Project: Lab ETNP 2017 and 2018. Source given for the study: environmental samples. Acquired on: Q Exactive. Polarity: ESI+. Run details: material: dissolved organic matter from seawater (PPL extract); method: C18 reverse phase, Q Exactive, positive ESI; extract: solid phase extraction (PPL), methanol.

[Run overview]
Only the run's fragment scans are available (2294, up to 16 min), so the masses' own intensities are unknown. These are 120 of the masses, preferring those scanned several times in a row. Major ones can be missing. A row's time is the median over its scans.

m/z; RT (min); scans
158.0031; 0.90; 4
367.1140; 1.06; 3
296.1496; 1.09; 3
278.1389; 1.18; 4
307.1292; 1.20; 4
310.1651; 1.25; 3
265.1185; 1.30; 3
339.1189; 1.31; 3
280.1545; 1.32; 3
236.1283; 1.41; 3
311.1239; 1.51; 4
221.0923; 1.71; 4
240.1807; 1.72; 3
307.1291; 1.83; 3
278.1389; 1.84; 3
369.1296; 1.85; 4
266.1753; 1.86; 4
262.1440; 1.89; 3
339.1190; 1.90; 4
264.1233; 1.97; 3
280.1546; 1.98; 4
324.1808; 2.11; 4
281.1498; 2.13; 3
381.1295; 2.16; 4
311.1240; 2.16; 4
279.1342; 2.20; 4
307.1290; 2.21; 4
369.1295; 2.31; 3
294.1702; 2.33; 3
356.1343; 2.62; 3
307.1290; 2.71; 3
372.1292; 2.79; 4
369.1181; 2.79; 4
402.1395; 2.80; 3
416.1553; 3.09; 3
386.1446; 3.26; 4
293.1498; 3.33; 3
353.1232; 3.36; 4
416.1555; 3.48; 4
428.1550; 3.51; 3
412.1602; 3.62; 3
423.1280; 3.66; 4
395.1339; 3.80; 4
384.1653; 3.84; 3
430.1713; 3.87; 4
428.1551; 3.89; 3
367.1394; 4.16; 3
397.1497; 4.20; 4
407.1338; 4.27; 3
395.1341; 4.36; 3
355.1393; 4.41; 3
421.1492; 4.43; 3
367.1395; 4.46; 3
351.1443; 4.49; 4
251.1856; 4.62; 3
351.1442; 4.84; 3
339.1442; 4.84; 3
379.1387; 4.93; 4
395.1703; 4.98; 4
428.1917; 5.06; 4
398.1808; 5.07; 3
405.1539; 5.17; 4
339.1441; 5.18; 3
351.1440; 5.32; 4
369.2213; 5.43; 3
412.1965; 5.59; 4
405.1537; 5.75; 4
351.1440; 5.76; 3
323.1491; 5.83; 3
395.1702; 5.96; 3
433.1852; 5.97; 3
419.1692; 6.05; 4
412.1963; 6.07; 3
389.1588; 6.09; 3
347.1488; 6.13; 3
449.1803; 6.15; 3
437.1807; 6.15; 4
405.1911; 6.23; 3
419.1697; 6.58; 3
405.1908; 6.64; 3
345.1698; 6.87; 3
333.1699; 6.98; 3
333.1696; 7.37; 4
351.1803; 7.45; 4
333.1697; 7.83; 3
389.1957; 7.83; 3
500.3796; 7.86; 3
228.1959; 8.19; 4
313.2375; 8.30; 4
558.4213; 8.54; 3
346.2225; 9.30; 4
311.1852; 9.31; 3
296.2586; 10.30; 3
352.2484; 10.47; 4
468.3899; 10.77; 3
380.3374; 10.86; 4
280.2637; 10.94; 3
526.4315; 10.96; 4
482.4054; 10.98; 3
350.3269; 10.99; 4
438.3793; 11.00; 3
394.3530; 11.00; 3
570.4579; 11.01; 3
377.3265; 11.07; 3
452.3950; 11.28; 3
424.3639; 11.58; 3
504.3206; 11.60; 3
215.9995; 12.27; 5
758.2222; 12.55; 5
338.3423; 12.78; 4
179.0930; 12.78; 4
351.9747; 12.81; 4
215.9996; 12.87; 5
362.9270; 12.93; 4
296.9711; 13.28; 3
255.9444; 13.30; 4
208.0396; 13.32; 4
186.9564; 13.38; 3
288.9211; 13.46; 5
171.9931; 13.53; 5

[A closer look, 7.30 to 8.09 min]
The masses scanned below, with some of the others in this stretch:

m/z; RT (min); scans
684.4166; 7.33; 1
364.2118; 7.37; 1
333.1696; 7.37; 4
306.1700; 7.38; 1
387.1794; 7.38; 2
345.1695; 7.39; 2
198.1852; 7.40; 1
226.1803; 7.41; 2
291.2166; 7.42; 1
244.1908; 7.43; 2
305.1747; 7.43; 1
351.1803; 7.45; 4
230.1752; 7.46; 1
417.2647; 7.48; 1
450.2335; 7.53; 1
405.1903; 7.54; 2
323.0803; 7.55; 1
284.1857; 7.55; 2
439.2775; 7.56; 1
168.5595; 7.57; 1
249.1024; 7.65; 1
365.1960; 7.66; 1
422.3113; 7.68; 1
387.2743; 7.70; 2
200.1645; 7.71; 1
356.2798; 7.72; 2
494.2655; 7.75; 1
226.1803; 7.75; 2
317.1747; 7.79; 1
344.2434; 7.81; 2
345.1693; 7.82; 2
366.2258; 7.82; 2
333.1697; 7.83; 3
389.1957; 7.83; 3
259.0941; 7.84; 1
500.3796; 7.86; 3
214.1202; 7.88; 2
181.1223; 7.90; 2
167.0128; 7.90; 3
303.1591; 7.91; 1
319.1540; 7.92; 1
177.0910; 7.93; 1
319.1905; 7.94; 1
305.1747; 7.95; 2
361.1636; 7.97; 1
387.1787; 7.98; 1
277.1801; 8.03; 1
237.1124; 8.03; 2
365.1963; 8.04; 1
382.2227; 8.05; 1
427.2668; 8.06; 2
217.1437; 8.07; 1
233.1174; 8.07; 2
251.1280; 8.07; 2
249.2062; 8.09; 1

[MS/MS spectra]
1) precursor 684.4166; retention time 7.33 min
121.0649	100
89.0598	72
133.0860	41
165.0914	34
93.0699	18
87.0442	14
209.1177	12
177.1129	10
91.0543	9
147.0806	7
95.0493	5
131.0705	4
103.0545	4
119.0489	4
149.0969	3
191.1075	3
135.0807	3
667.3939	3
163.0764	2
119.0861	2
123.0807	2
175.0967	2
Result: Tentatively OCCOCCOCCOCCOCCOCCOCCOCCOCCOCCOCCOCCOCCOc1ccccc1 (C32H58O14, [M+NH4]+). Confidence 0.61.
Candidates for C32H58O14 [M+NH4]+, with the chance of each:
OCCOCCOCCOCCOCCOCCOCCOCCOCCOCCOCCOCCOCCOc1ccccc1 61%
none of these 39%
Peak assignments:
87.0442 C4H7O2+
89.0598 C4H9O2+
91.0543 C7H7+
93.0699 C7H9+
95.0493 C6H7O+
121.0649 C8H9O+
131.0705 C6H11O3+
133.0860 C6H13O3+
147.0806 C10H11O+
165.0914 C10H13O2+
177.1129 C8H17O4+
209.1177 C12H17O3+

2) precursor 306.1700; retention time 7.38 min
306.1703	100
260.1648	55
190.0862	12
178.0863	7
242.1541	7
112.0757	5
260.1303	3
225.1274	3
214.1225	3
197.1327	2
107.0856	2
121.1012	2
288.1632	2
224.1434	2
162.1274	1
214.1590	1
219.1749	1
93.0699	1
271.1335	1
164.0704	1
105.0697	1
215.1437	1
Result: Composition C17H24NO4+; not identified further. Confidence 1.00.
Peak assignments:
112.0757 C6H10NO+
178.0863 C10H12NO2+
190.0862 C11H12NO2+
214.1225 C14H16NO+ (loss of C3H8O3)
225.1274 C16H17O+
242.1541 C16H20NO+ (loss of CH2O2 + H2O)
260.1648 C16H22NO2+ (loss of CH2O2)
306.1703 C17H24NO4+ (precursor)

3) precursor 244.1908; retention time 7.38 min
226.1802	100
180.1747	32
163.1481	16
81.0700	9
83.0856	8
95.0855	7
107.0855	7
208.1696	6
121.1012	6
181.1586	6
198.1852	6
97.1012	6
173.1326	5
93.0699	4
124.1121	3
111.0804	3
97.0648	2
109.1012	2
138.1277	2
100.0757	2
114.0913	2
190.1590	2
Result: C13H26NO3+; most likely C13H25NO3 as [M+H]+. No structure assigned. Confidence 0.99.
Candidates for C13H25NO3 [M+H]+, with the chance of each:
13-amino-13-oxotridecanoic acid, NC(=O)CCCCCCCCCCCC(=O)O (in silico) 21%
none of these 79%
Peak assignments:
81.0700 C6H9+
83.0856 C6H11+
95.0855 C7H11+
97.1012 C7H13+
107.0855 C8H11+
121.1012 C9H13+
163.1481 C12H19+
173.1326 C13H17+
180.1747 C12H22N+ (loss of CH2O2 + H2O)
181.1586 C12H21O+ (loss of CH5NO2)
198.1852 C12H24NO+ (loss of CH2O2)
208.1696 C13H22NO+ (loss of 2 H2O)
226.1802 C13H24NO2+ (loss of H2O)

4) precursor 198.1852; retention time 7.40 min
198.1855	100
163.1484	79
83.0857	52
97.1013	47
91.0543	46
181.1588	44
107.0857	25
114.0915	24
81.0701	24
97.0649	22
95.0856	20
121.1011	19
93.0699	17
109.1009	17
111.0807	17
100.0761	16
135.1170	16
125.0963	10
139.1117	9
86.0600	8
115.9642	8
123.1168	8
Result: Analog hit: 3-hydroxylauric acid | CCCCCCCCCC(O)CC(=O)O | [M+H-H2O]+ | delta -0.9840 | +HN -O. Ion formula C12H24NO+. Reads as O replaced by NH (such as acid to amide). The link is tentative.
Peak assignments:
81.0701 C6H9+
83.0857 C6H11+
86.0600 C4H8NO+
93.0699 C7H9+
95.0856 C7H11+
97.0649 C6H9O+
97.1013 C7H13+
100.0761 C5H10NO+ (loss of C7H14)
107.0857 C8H11+
109.1009 C8H13+ (loss of C4H11NO)
111.0807 C7H11O+ (loss of C5H13N)
114.0915 C6H12NO+ (loss of C6H12)
121.1011 C9H13+
123.1168 C9H15+ (loss of C3H9NO)
125.0963 C8H13O+ (loss of C4H11N)
135.1170 C10H15+
139.1117 C9H15O+ (loss of C3H9N)
163.1484 C12H19+ (loss of H2O + NH3)
181.1588 C12H21O+ (loss of NH3)
198.1855 C12H24NO+ (precursor)

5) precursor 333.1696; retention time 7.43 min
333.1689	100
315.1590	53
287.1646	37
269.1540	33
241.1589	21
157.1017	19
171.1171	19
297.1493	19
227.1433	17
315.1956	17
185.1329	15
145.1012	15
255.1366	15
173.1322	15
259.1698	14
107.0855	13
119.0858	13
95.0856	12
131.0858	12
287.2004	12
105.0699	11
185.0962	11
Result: Composition C19H25O5+; not identified further. Confidence 1.00.
Peak assignments:
95.0856 C7H11+
105.0699 C8H9+
107.0855 C8H11+
119.0858 C9H11+
131.0858 C10H11+
145.1012 C11H13+
157.1017 C12H13+
171.1171 C13H15+
173.1322 C13H17+
185.0962 C13H13O+
185.1329 C14H17+
227.1433 C16H19O+
241.1589 C17H21O+ (loss of C2H4O4)
259.1698 C17H23O2+ (loss of C2H2O3)
269.1540 C18H21O2+ (loss of CH2O2 + H2O)
287.1646 C18H23O3+ (loss of CH2O2)
297.1493 C19H21O3+ (loss of 2 H2O)
315.1590 C19H23O4+ (loss of H2O)
333.1689 C19H25O5+ (precursor)

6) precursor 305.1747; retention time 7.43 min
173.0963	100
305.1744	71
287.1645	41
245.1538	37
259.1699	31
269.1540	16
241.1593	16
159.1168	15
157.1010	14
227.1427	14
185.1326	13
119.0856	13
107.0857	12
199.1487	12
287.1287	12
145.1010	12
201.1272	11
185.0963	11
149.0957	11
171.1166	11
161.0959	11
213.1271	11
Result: Composition C18H25O4+; not identified further. Confidence 1.00.
Peak assignments:
107.0857 C8H11+
119.0856 C9H11+
145.1010 C11H13+
149.0957 C10H13O+
157.1010 C12H13+
159.1168 C12H15+
161.0959 C11H13O+
171.1166 C13H15+
173.0963 C12H13O+
185.0963 C13H13O+
185.1326 C14H17+
199.1487 C15H19+
201.1272 C14H17O+
213.1271 C15H17O+ (loss of C3H8O3)
227.1427 C16H19O+ (loss of C2H6O3)
241.1593 C17H21O+ (loss of CH2O2 + H2O)
245.1538 C16H21O2+ (loss of C2H4O2)
259.1699 C17H23O2+ (loss of CH2O2)
269.1540 C18H21O2+ (loss of 2 H2O)
287.1645 C18H23O3+ (loss of H2O)
305.1744 C18H25O4+ (precursor)

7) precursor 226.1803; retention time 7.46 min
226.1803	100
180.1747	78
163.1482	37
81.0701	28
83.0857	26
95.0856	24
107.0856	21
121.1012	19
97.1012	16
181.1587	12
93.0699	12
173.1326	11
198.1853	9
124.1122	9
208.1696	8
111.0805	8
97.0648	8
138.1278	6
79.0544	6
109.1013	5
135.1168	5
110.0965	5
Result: Comes out with scan 3, and the two masses fit one molecule, C13H25NO3, as [M+H]+ there and [M+H-H2O]+ here. That would make the ion C13H24NO2+.
Peak assignments:
79.0544 C6H7+
81.0701 C6H9+
83.0857 C6H11+
93.0699 C7H9+
95.0856 C7H11+
97.0648 C6H9O+
97.1012 C7H13+
107.0856 C8H11+
109.1013 C8H13+
110.0965 C7H12N+
111.0805 C7H11O+
121.1012 C9H13+
124.1122 C8H14N+
135.1168 C10H15+ (loss of C3H9NO2)
138.1278 C9H16N+ (loss of C4H8O2)
163.1482 C12H19+ (loss of CH5NO2)
173.1326 C13H17+ (loss of 2 H2O + NH3)
180.1747 C12H22N+ (loss of CH2O2)
181.1587 C12H21O+ (loss of CH3NO)
208.1696 C13H22NO+ (loss of H2O)
226.1803 C13H24NO2+ (precursor)

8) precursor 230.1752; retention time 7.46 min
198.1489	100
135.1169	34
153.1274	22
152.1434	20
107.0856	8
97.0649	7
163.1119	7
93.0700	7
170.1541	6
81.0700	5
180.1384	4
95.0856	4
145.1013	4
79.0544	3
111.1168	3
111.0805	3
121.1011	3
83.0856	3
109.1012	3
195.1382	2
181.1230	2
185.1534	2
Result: C12H24NO3+; most likely C12H23NO3 as [M+H]+. No structure assigned. Confidence 1.00.
Peak assignments:
81.0700 C6H9+
93.0700 C7H9+
97.0649 C6H9O+
107.0856 C8H11+
135.1169 C10H15+
152.1434 C10H18N+ (loss of C2H6O3)
153.1274 C10H17O+ (loss of C2H7NO2)
163.1119 C11H15O+
170.1541 C10H20NO+ (loss of C2H4O2)
180.1384 C11H18NO+
198.1489 C11H20NO2+ (loss of CH4O)

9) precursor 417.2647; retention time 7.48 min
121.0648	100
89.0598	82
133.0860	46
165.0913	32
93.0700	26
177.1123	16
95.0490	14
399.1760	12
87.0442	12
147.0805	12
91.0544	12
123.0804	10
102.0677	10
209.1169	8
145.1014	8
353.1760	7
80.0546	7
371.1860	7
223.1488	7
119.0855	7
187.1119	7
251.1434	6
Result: Best ion formula, uncertain: C25H37O5+. Confidence 0.54.
Peak assignments:
87.0442 C4H7O2+
91.0544 C7H7+
93.0700 C7H9+
95.0490 C6H7O+
119.0855 C9H11+
121.0648 C8H9O+
123.0804 C8H11O+
145.1014 C11H13+
147.0805 C10H11O+
165.0913 C10H13O2+
187.1119 C13H15O+
209.1169 C12H17O3+
223.1488 C17H19+

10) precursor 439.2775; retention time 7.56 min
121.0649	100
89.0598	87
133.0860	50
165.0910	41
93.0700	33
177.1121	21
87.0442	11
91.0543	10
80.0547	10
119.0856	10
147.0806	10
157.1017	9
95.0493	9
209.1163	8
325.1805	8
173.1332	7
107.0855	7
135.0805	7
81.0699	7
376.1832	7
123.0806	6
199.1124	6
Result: By mass alone: 157.1017 C12H13+, 135.0805 C9H11O+, 133.0860 C6H13O3+, 123.0806 C8H11O+, 121.0649 C8H9O+, 119.0856 C9H11+, 107.0855 C8H11+, 95.0493 C6H7O+, 93.0700 C7H9+, 91.0543 C7H7+, 89.0598 C4H9O2+, 87.0442 C4H7O2+, 81.0699 C6H9+. No formula scored well. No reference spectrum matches.

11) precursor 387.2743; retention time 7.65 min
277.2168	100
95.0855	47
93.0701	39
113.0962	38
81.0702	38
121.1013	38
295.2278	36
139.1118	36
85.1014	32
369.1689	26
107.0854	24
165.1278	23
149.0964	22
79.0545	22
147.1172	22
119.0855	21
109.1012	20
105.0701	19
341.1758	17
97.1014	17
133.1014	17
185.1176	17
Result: Best ion formula, uncertain: C21H39O6+. Confidence 0.65.
Peak assignments:
79.0545 C6H7+
81.0702 C6H9+
85.1014 C6H13+
93.0701 C7H9+
95.0855 C7H11+
97.1014 C7H13+
105.0701 C8H9+
107.0854 C8H11+
109.1012 C8H13+
113.0962 C7H13O+
119.0855 C9H11+
121.1013 C9H13+
133.1014 C10H13+
139.1118 C9H15O+
147.1172 C11H15+
149.0964 C10H13O+
165.1278 C11H17O+
185.1176 C10H17O3+
277.2168 C18H29O2+
295.2278 C18H31O3+ (loss of C3H8O3)

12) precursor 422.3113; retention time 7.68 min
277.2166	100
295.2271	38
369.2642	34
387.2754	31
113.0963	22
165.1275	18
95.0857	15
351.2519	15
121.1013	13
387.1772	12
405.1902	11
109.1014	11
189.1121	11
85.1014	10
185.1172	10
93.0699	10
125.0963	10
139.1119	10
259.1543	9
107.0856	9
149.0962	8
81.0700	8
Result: A weak lead: MG 18:1;O3, C21H40O7, [M+NH4]+. Confidence 0.50.
Peak assignments:
81.0700 C6H9+
85.1014 C6H13+
93.0699 C7H9+
95.0857 C7H11+
107.0856 C8H11+
109.1014 C8H13+
113.0963 C7H13O+
121.1013 C9H13+
125.0963 C8H13O+
139.1119 C9H15O+
149.0962 C10H13O+
165.1275 C11H17O+
185.1172 C10H17O3+
189.1121 C9H17O4+
277.2166 C18H29O2+
295.2271 C18H31O3+
369.2642 C21H37O5+ (loss of 2 H2O + NH3)
387.2754 C21H39O6+ (loss of H2O + NH3)

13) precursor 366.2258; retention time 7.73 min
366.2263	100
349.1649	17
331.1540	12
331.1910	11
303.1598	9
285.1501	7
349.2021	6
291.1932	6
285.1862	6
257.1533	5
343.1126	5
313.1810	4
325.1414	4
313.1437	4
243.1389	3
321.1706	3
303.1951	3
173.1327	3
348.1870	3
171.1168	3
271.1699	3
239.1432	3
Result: Composition C18H33NNaO5+; not identified further. This ion alone may not settle the call.

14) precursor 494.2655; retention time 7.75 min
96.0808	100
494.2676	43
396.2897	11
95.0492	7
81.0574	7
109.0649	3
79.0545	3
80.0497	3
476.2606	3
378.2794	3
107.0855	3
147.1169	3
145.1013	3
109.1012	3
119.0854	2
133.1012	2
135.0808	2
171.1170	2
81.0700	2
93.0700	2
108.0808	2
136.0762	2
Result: Neutral losses: H3PO4 to 396.2897. By mass alone: 96.0808 C6H10N+, 95.0492 C6H7O+. Ranked ion formulas (unconfirmed): C28H36N3O5+, score 0.47. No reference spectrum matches.

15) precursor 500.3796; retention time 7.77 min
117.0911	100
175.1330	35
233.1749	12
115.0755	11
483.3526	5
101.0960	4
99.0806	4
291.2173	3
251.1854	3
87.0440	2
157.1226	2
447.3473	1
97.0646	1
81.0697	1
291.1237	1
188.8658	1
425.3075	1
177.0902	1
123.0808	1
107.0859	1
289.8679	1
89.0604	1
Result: [M+NH4]+ of C24H50O9, probably PPG (8), CC(O)COC(C)COC(C)COC(C)COC(C)COC(C)COC(C)COC(C)CO. Confidence 0.77. Class: Organooxygen compounds.
Candidates for C24H50O9 [M+NH4]+, with the chance of each:
PPG (8), CC(O)COC(C)COC(C)COC(C)COC(C)COC(C)COC(C)COC(C)CO 77%
OCCCOCCCOCCCOCCCOCCCOCCCOCCCOCCCO 5%
CC(O)COC(C)COC(C)COC(C)COCC(C)OCC(C)OCC(C)OCC(C)O 4%
none of these 14%
Peak assignments:
101.0960 C6H13O+
115.0755 C6H11O2+
117.0911 C6H13O2+
175.1330 C9H19O3+
233.1749 C12H25O4+
483.3526 C24H51O9+ (loss of NH3)

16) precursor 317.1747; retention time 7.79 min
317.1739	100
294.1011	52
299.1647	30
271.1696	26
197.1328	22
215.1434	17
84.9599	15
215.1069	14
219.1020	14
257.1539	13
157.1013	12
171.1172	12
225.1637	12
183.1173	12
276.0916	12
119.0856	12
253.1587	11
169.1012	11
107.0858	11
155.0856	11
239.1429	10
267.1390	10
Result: Composition C19H25O4+; not identified further. Confidence 1.00.
Peak assignments:
107.0858 C8H11+
119.0856 C9H11+
155.0856 C12H11+
157.1013 C12H13+
169.1012 C13H13+
171.1172 C13H15+
183.1173 C14H15+
197.1328 C15H17+
215.1069 C14H15O2+
215.1434 C15H19O+
219.1020 C13H15O3+ (loss of C6H10O)
225.1637 C17H21+ (loss of C2H4O4)
239.1429 C17H19O+ (loss of C2H6O3)
253.1587 C18H21O+ (loss of CH2O2 + H2O)
257.1539 C17H21O2+ (loss of C2H4O2)
267.1390 C18H19O2+
271.1696 C18H23O2+ (loss of CH2O2)
299.1647 C19H23O3+ (loss of H2O)
317.1739 C19H25O4+ (precursor)

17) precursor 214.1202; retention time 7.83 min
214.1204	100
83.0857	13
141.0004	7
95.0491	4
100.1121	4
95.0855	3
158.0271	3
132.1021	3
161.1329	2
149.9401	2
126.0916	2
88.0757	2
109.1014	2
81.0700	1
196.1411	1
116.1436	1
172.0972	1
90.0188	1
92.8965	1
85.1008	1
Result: [M+Na]+ of C12H17NO, probably DEET, CCN(CC)C(=O)c1cccc(C)c1. Confidence 0.83. Class: Benzene and substituted derivatives. This ion alone may not settle the call.
Peak assignments:
81.0700 C6H9+
83.0857 C6H11+
85.1008 C6H13+
88.0757 C4H10NO+
95.0491 C6H7O+
95.0855 C7H11+
100.1121 C6H14N+
109.1014 C8H13+
126.0916 C7H12NO+ (loss of C5H5Na)
161.1329 C12H17+ (loss of NNaO)
214.1204 C12H17NNaO+ (precursor)

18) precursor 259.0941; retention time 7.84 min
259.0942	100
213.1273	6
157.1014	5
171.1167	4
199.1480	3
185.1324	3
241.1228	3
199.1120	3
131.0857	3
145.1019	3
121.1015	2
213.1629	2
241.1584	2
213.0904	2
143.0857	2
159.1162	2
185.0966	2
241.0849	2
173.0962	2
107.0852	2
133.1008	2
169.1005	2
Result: C13H16NaO4+; most likely C13H16O4 as [M+Na]+. No structure assigned. Confidence 0.77.
Peak assignments:
107.0852 C8H11+
121.1015 C9H13+
131.0857 C10H11+
133.1008 C10H13+
143.0857 C11H11+
145.1019 C11H13+
157.1014 C12H13+
173.0962 C12H13O+ (loss of CH3NaO3)
185.0966 C13H13O+
259.0942 C13H16NaO4+ (precursor)

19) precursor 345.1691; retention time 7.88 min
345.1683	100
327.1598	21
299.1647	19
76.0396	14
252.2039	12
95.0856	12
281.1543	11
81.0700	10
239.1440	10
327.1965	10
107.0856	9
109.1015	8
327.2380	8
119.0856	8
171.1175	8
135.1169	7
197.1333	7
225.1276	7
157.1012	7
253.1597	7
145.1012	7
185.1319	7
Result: Composition C20H25O5+; not identified further. This scan alone may not settle the call. Confidence 0.96.
Peak assignments:
81.0700 C6H9+
95.0856 C7H11+
107.0856 C8H11+
109.1015 C8H13+
119.0856 C9H11+
135.1169 C10H15+
145.1012 C11H13+
157.1012 C12H13+
171.1175 C13H15+
185.1319 C14H17+
197.1333 C15H17+
225.1276 C16H17O+
239.1440 C17H19O+
253.1597 C18H21O+ (loss of C2H4O4)
281.1543 C19H21O2+ (loss of CH2O2 + H2O)
299.1647 C19H23O3+ (loss of CH2O2)
327.1598 C20H23O4+ (loss of H2O)
345.1683 C20H25O5+ (precursor)

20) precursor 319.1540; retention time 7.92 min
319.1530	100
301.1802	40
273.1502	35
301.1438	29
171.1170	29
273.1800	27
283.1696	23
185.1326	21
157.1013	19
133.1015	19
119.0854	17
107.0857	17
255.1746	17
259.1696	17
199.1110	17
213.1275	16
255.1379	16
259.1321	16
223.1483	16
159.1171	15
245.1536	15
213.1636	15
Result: Composition C18H23O5+; not identified further. Confidence 1.00.
Peak assignments:
107.0857 C8H11+
119.0854 C9H11+
133.1015 C10H13+
157.1013 C12H13+
159.1171 C12H15+
171.1170 C13H15+
185.1326 C14H17+
199.1110 C14H15O+
213.1275 C15H17O+
213.1636 C16H21+
223.1483 C17H19+ (loss of CH4O5)
245.1536 C16H21O2+ (loss of C2H2O3)
255.1379 C17H19O2+ (loss of CH2O2 + H2O)
259.1321 C16H19O3+ (loss of C2H4O2)
301.1438 C18H21O4+ (loss of H2O)
319.1530 C18H23O5+ (precursor)

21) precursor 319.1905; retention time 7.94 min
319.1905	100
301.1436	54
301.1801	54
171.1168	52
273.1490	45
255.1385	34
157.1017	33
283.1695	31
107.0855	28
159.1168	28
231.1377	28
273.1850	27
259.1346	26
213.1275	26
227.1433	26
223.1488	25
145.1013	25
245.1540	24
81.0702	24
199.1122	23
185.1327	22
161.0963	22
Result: Composition C19H27O4+; not identified further. Confidence 1.00.
Peak assignments:
81.0702 C6H9+
107.0855 C8H11+
145.1013 C11H13+
157.1017 C12H13+
159.1168 C12H15+
161.0963 C11H13O+
171.1168 C13H15+
185.1327 C14H17+
199.1122 C14H15O+
213.1275 C15H17O+
223.1488 C17H19+
227.1433 C16H19O+ (loss of C3H8O3)
231.1377 C15H19O2+ (loss of C4H8O2)
245.1540 C16H21O2+ (loss of C3H6O2)
255.1385 C17H19O2+
273.1490 C17H21O3+ (loss of C2H6O)
273.1850 C18H25O2+ (loss of CH2O2)
283.1695 C19H23O2+ (loss of 2 H2O)
301.1801 C19H25O3+ (loss of H2O)
319.1905 C19H27O4+ (precursor)

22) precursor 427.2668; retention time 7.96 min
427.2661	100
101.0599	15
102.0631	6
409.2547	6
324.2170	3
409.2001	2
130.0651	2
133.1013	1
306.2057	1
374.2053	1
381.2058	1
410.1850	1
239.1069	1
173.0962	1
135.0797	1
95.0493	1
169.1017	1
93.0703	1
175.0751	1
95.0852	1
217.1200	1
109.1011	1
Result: Best ion formula, uncertain: C21H40NaO7+. This ion alone may not settle the call.

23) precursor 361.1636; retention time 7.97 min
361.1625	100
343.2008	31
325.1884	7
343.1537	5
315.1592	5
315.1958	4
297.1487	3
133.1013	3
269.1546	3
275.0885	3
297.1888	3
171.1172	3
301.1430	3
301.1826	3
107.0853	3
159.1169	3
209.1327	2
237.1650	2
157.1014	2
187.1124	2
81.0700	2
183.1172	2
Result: Neutral losses: H2O to 343.1537, CH2O2 to 315.1592, CH2O2 + H2O to 297.1487. By mass alone: 171.1172 C13H15+, 159.1169 C12H15+, 157.1014 C12H13+, 133.1013 C10H13+, 107.0853 C8H11+, 81.0700 C6H9+. No formula scored well. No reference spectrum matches.

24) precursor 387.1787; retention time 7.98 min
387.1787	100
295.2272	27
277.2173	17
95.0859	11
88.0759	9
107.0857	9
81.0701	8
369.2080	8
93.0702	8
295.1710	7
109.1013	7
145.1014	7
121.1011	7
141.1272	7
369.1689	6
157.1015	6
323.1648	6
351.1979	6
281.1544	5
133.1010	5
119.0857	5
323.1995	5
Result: C20H28NaO6+; most likely C20H28O6 as [M+Na]+. No structure assigned. Confidence 0.78.
Peak assignments:
81.0701 C6H9+
93.0702 C7H9+
95.0859 C7H11+
107.0857 C8H11+
109.1013 C8H13+
119.0857 C9H11+
121.1011 C9H13+
133.1010 C10H13+
141.1272 C9H17O+
145.1014 C11H13+
157.1015 C12H13+
281.1544 C19H21O2+
387.1787 C20H28NaO6+ (precursor)

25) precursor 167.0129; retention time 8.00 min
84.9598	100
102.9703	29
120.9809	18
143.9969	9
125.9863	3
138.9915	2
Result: Likely inorganic or metal-containing ion. Confidence 0.80.

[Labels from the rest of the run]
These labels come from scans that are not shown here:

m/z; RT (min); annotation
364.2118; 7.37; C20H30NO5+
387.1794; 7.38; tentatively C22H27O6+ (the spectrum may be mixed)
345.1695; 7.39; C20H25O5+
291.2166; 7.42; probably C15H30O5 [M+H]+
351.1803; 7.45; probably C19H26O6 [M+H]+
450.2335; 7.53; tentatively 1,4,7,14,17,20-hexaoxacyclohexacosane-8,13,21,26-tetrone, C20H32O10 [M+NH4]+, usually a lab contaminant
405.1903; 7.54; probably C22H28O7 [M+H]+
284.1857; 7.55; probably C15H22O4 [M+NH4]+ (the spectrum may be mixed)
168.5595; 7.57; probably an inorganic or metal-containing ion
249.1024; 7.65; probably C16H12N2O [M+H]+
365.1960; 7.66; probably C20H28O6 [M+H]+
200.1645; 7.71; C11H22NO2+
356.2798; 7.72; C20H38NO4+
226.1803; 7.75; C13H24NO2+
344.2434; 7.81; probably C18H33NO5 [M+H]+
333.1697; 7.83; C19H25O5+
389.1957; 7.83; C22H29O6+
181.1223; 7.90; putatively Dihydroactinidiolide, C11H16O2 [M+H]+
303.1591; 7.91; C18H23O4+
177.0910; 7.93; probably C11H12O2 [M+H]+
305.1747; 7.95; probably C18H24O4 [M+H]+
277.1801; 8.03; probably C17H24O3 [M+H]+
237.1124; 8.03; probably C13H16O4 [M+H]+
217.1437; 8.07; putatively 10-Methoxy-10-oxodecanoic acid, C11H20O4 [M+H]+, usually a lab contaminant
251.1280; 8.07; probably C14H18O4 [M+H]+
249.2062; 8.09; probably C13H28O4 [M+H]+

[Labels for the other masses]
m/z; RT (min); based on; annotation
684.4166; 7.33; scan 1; tentatively OCCOCCOCCOCCOCCOCCOCCOCCOCCOCCOCCOCCOCCOc1ccccc1, C32H58O14 [M+NH4]+, usually a lab contaminant
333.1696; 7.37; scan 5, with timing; probably [M+H-H2O]+ of the molecule that gives 351.1803 (C19H26O6)
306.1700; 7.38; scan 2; C17H24NO4+
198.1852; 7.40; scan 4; C12H24NO+
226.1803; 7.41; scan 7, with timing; probably [M+H-H2O]+ of the molecule that gives 244.1908 (C13H25NO3)
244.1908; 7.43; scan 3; probably C13H25NO3 [M+H]+
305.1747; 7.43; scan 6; C18H25O4+
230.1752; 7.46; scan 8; probably C12H23NO3 [M+H]+
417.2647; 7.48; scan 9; tentatively C25H37O5+
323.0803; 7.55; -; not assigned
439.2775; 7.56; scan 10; not assigned
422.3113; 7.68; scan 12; tentatively MG 18:1;O3, C21H40O7 [M+NH4]+
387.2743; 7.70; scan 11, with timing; probably [M+H-H2O]+ of the molecule that gives 422.3113 (tentatively MG 18:1;O3)
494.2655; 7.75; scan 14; not assigned
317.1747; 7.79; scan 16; C19H25O4+
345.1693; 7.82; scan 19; probably C20H25O5+
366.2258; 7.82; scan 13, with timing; probably [M+Na]+ of the molecule that gives 344.2434 (C18H33NO5)
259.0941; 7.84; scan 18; probably C13H16O4 [M+Na]+
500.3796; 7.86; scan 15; likely PPG (8), C24H50O9 [M+NH4]+, usually a lab contaminant
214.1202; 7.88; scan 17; likely DEET, C12H17NO [M+Na]+
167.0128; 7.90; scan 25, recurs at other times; probably an inorganic or metal-containing ion (perhaps background, or a peak's tail)
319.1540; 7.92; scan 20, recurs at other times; C18H23O5+ (perhaps background, or a peak's tail)
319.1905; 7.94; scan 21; C19H27O4+
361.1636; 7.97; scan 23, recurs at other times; not assigned (perhaps background, or a peak's tail)
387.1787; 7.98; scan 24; probably C20H28O6 [M+Na]+
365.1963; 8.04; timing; probably [M+H]+ of the molecule that gives 387.1787 (C20H28O6)
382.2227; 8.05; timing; probably [M+NH4]+ of the molecule that gives 387.1787 (C20H28O6)
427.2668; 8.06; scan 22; tentatively C21H40NaO7+
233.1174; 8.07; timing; probably [M+H-H2O]+ of the molecule that gives 251.1280 (C14H18O4)

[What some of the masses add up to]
- At 7.43 min, 2 masses probably come from one molecule, C13H25NO3: 244.1908 [M+H]+ and 226.1803 [M+H-H2O]+.
- At 7.45 min, 2 masses probably come from one molecule, C19H26O6: 351.1803 [M+H]+ and 333.1696 [M+H-H2O]+.
- At 7.68 min, 2 masses probably come from one molecule, tentatively MG 18:1;O3 (C21H40O7): 422.3113 [M+NH4]+ and 387.2743 [M+H-H2O]+.
- At 7.81 min, 2 masses probably come from one molecule, C18H33NO5: 344.2434 [M+H]+ and 366.2258 [M+Na]+.
- At 7.98 min, 3 masses probably come from one molecule, C20H28O6: 387.1787 [M+Na]+, 365.1963 [M+H]+ and 382.2227 [M+NH4]+.
- At 8.07 min, 2 masses probably come from one molecule, C14H18O4: 251.1280 [M+H]+ and 233.1174 [M+H-H2O]+.